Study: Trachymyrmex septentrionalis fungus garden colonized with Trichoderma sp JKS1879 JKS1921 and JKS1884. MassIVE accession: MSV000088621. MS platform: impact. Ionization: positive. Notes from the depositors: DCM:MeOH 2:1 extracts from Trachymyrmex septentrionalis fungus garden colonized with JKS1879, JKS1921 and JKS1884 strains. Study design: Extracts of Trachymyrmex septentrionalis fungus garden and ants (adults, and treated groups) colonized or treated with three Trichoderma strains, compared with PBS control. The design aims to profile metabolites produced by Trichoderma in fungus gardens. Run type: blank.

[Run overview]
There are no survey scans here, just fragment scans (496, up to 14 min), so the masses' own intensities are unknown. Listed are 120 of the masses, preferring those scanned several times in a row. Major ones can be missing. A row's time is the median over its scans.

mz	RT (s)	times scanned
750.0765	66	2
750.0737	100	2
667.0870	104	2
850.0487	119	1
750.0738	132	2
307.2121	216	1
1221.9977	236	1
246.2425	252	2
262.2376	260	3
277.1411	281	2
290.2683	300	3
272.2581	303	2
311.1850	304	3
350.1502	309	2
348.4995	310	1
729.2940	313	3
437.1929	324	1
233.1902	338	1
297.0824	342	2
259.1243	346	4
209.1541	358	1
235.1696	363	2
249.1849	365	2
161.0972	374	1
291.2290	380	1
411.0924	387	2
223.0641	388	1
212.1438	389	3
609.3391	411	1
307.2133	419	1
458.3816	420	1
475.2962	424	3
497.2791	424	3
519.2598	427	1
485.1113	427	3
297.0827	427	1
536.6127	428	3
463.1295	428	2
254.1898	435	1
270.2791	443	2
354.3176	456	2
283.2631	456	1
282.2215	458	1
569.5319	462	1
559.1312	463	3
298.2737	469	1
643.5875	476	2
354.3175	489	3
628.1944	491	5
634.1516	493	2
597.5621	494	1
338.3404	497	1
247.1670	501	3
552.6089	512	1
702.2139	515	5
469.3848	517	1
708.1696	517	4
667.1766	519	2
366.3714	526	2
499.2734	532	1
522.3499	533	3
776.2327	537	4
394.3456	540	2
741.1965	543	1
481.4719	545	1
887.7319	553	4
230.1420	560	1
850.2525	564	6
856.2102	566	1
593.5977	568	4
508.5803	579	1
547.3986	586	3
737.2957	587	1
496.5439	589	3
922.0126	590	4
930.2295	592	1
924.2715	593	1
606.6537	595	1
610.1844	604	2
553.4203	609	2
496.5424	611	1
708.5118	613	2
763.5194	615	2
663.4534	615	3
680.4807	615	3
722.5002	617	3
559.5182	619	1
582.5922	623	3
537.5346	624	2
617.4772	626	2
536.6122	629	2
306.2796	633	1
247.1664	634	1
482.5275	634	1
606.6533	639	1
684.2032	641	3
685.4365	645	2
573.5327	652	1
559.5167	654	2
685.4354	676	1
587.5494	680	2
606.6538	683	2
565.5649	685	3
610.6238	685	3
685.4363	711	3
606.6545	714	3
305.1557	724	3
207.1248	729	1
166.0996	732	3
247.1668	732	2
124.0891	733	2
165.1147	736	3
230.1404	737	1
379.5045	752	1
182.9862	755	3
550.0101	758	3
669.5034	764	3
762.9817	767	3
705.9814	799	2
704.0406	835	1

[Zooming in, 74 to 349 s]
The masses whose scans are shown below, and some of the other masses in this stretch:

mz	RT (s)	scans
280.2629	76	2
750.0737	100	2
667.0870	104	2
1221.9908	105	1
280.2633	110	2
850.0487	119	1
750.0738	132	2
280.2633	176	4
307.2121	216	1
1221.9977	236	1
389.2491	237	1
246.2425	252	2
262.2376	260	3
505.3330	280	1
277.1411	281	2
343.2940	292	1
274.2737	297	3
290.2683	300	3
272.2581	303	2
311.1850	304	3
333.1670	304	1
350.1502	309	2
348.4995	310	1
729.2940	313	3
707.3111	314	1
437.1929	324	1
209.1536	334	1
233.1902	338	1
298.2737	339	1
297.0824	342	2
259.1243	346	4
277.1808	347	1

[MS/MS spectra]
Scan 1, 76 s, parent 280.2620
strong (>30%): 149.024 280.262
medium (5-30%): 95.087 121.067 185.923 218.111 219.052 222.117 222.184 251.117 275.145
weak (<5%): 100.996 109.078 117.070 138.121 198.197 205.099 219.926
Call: Formula: undetermined. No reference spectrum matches.

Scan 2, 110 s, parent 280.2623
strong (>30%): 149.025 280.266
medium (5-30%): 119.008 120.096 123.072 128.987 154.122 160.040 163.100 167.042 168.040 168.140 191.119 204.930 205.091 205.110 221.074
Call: Formula: undetermined. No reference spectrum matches.

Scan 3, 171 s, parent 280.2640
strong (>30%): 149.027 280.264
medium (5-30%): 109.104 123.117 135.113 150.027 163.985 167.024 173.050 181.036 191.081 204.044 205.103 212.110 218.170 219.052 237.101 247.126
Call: Fragments with one fitting formula: 123.117 C9H15+. Formula: undetermined. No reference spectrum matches.

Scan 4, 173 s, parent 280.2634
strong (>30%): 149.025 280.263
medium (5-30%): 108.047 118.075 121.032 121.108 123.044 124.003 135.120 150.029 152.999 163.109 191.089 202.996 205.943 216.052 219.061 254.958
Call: Tentative composition C18H34NO+. This spectrum alone may not be enough to confirm it.

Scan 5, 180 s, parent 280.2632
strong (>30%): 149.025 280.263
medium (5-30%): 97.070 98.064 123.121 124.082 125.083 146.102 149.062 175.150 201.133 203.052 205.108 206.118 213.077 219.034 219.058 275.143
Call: Tentative composition C18H34NO+.

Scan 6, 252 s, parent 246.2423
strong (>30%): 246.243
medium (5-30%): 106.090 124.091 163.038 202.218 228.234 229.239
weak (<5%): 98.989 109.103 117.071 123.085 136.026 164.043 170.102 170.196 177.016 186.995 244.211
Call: Ion C14H32NO2+, likely [M+H]+ of C14H31NO2; structure open.

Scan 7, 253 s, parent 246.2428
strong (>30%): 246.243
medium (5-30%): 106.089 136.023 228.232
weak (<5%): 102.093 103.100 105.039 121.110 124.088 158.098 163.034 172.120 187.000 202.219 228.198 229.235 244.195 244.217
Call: Ion C14H32NO2+, likely [M+H]+ of C14H31NO2; structure open. Estimated probability 0.87.
Possible structures for C14H28O2 [M+NH4]+ (probability):
  Myristic acid, CCCCCCCCCCCCCC(=O)O (0.18)
  none of these (0.82)
Peaks:
  102.093 C5H12NO+
  228.232 C14H30NO+ (loss of H2O)
  246.243 C14H32NO2+ (precursor)

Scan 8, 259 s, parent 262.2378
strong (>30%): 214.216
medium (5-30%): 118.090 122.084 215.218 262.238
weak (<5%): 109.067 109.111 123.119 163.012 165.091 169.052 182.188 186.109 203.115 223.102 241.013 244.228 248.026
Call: Tentative composition C14H32NO3+. A better scan would help confirm this. Estimated probability 0.79.
Peaks:
  109.067 C7H9O+
  214.216 C13H28NO+ (loss of CH4O2)
  244.228 C14H30NO2+ (loss of H2O)
  262.238 C14H32NO3+ (precursor)

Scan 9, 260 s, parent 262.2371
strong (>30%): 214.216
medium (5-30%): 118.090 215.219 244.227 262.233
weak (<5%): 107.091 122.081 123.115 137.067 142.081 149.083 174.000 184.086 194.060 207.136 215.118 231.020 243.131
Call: Tentative composition C14H32NO3+. A better scan would help confirm this. Estimated probability 0.79.
Peaks:
  214.216 C13H28NO+ (loss of CH4O2)
  244.227 C14H30NO2+ (loss of H2O)

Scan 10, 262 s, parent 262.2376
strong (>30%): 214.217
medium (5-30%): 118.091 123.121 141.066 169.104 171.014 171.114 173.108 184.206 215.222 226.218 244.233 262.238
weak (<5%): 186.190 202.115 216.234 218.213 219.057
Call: Tentative composition C14H32NO3+. Estimated probability 0.81.
Peaks:
  184.206 C12H26N+ (loss of C2H6O3)
  214.217 C13H28NO+ (loss of CH4O2)
  216.234 C13H30NO+ (loss of CH2O2)
  218.213 C12H28NO2+ (loss of C2H4O)
  226.218 C14H28NO+ (loss of 2 H2O)
  262.238 C14H32NO3+ (precursor)

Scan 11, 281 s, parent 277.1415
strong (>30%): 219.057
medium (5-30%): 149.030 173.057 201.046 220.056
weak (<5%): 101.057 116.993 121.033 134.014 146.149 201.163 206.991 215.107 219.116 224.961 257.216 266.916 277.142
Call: Tentative composition C14H22NaO4+. Another ion of the same compound would help confirm this. Some main peaks are unassigned, so the spectrum may be mixed.

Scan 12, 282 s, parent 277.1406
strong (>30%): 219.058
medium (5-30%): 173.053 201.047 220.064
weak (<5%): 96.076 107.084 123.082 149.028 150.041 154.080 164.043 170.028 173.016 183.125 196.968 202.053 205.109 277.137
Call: Tentative composition C14H22NaO4+. Another ion of the same compound would help confirm this. Some main peaks are unassigned, so the spectrum may be mixed.

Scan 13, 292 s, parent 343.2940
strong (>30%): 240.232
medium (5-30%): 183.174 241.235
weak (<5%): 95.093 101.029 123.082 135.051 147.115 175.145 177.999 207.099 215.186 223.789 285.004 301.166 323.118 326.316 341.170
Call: Composition C19H39N2O3+; not identified further. Estimated probability 0.98. Class: Carboxylic acids and derivatives. A better scan would help confirm this.
Peaks:
  240.232 C15H30NO+

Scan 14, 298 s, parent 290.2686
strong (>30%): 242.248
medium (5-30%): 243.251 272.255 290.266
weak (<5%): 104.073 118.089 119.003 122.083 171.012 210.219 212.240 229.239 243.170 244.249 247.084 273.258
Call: Composition C16H36NO3+; not identified further. A better scan would help confirm this. Estimated probability 0.92.
Peaks:
  242.248 C15H32NO+ (loss of CH4O2)

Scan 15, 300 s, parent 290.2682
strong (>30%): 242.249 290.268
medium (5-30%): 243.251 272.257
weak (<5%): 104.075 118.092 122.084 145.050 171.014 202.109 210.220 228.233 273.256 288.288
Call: Composition C16H36NO3+; not identified further. A better scan would help confirm this. Estimated probability 0.92.
Peaks:
  242.249 C15H32NO+ (loss of CH4O2)
  290.268 C16H36NO3+ (precursor)

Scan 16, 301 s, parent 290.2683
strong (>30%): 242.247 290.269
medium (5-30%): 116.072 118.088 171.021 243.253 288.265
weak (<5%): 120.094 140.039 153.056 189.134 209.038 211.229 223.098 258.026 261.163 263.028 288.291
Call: Composition C16H36NO3+; not identified further. A better scan would help confirm this. Estimated probability 0.92.
Peaks:
  116.072 C5H10NO2+
  118.088 C5H12NO2+
  242.247 C15H32NO+ (loss of CH4O2)

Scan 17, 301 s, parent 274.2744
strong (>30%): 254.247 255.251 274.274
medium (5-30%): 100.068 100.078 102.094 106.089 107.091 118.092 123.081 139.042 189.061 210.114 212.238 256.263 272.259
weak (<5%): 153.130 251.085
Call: Tentative composition C16H36NO2+. A better scan would help confirm this.

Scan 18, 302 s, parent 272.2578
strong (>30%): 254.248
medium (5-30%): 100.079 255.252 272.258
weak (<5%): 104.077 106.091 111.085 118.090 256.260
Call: Neutral losses: H2O to 254.248. Candidate ion formulas, none certain: C16H34NO2+, score 0.88. The first would be C16H33NO2 as [M+H]+. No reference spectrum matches.

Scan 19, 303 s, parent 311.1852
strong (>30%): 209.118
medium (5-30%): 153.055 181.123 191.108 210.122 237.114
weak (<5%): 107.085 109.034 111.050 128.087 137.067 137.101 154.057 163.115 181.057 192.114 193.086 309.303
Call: Ion C17H27O5+, likely [M+H]+ of C17H26O5; structure open. Estimated probability 0.87.
Peaks:
  153.055 C8H9O3+
  181.123 C11H17O2+
  191.108 C12H15O2+
  209.118 C12H17O3+
  237.114 C13H17O4+ (loss of C4H10O)

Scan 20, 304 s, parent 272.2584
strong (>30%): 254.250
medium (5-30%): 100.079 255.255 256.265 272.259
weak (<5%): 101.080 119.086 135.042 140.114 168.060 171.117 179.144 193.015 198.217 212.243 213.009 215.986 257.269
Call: Neutral losses: H2O to 254.250. Candidate ion formulas, none certain: C16H34NO2+, score 0.80. The first would be C16H33NO2 as [M+H]+. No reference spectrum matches.

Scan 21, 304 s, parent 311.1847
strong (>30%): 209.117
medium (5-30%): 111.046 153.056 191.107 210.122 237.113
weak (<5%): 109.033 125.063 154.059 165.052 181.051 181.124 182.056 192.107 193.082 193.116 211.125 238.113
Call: Ion C17H27O5+, likely [M+H]+ of C17H26O5; structure open. Estimated probability 0.89.
Peaks:
  111.046 C6H7O2+
  153.056 C8H9O3+
  181.051 C9H9O4+
  191.107 C12H15O2+
  209.117 C12H17O3+
  237.113 C13H17O4+ (loss of C4H10O)

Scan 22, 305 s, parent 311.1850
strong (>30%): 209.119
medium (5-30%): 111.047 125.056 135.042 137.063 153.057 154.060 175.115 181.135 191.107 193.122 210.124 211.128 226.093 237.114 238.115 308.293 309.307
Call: Ion C17H27O5+, likely [M+H]+ of C17H26O5; structure open. Estimated probability 0.83.
Peaks:
  153.057 C8H9O3+
  191.107 C12H15O2+
  209.119 C12H17O3+
  237.114 C13H17O4+ (loss of C4H10O)

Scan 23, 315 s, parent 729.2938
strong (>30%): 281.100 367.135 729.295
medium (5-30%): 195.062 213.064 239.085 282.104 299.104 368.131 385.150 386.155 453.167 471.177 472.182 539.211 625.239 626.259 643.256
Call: Ion C32H50NaO17+, likely [M+Na]+ of C32H50O17; structure open. Estimated probability 0.92. Class: Carboxylic acids and derivatives. A better scan would help confirm this.
Possible structures for C32H50O17 [M+Na]+ (probability):
  CC(O)CC(=O)OC(C)CC(=O)OC(C)CC(=O)OC(C)CC(=O)OC(C)CC(=O)OC(C)CC(=O)OC(C)CC(=O)OC(C)CC(=O)O (in silico) (0.21)
  none of these (0.79)
Peaks:
  281.100 C12H18NaO6+
  471.177 C18H31O14+
  643.256 C28H44NaO15+ (loss of C4H6O2)
  729.295 C32H50NaO17+ (precursor)

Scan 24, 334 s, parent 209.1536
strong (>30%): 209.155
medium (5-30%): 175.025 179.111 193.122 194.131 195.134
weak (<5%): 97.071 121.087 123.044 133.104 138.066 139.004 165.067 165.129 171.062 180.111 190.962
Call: Tentative composition C13H21O2+. This spectrum alone may not be enough to confirm it.

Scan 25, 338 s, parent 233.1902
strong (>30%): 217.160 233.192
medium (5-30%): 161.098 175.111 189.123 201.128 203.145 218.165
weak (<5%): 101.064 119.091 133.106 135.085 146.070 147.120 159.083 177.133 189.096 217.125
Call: Tentative composition C16H25O+. This spectrum alone may not be enough to confirm it. Estimated probability 0.75.
Peaks:
  161.098 C11H13O+ (loss of C5H12)
  175.111 C12H15O+ (loss of C4H10)
  203.145 C14H19O+ (loss of C2H6)
  217.160 C15H21O+ (loss of CH4)
  233.192 C16H25O+ (precursor)

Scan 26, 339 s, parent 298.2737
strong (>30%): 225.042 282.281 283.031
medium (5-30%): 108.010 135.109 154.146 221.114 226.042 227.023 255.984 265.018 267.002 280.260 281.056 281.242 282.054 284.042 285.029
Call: Composition C18H36NO2+; not identified further. Some main peaks are unassigned, so the spectrum may be mixed.

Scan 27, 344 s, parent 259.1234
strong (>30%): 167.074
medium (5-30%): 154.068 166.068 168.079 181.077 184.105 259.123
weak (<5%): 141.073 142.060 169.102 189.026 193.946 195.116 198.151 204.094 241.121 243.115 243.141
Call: Candidate ion formulas, none certain: C15H16FN2O+, score 0.10. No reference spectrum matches.

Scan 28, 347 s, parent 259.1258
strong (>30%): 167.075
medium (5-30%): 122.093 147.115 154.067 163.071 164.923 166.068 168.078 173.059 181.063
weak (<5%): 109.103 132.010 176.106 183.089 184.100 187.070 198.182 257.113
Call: Tentative composition C15H19N2S+. Estimated probability 0.58.
Possible structures for C15H18N2S [M+H]+ (probability):
  2-methylsulfanyl-N-[phenyl(pyridin-2-yl)methyl]ethanamine, CSCCNC(c1ccccc1)c1ccccn1 (0.17)
  none of these (0.83)
Peaks:
  154.067 C11H8N+
  167.075 C12H9N+•

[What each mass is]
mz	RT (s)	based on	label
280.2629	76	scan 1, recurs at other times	unknown (perhaps background, or a peak's tail)
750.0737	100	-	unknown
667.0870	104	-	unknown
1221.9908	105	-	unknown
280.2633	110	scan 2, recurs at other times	unknown (perhaps background, or a peak's tail)
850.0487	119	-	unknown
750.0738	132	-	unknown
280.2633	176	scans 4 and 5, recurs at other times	tentatively C18H34NO+ (perhaps background, or a peak's tail)
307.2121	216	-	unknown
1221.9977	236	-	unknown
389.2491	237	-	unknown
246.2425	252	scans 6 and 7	probably C14H31NO2 [M+H]+
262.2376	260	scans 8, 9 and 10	tentatively C14H32NO3+
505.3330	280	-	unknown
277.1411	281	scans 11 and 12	tentatively C14H22NaO4+ (the spectrum may be mixed)
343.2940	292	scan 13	probably C19H39N2O3+
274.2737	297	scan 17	tentatively C16H36NO2+
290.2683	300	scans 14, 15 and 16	probably C16H36NO3+
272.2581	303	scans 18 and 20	unknown
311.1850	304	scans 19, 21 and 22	probably C17H26O5 [M+H]+
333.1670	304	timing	probably [M+Na]+ of the molecule that gives 311.1850 (C17H26O5)
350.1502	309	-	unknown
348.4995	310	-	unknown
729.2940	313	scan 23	probably C32H50O17 [M+Na]+
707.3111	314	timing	probably [M+H]+ of the molecule that gives 729.2940 (C32H50O17)
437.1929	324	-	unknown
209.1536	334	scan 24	tentatively C13H21O2+
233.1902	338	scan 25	tentatively C16H25O+
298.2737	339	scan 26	probably C18H36NO2+ (the spectrum may be mixed)
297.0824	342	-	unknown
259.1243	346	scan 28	tentatively C15H19N2S+
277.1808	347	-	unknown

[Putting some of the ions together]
- At 304 s, 2 masses probably come from one molecule, C17H26O5: 311.1850 [M+H]+ and 333.1670 [M+Na]+.
- At 313 s, 2 masses probably come from one molecule, C32H50O17: 729.2940 [M+Na]+ and 707.3111 [M+H]+.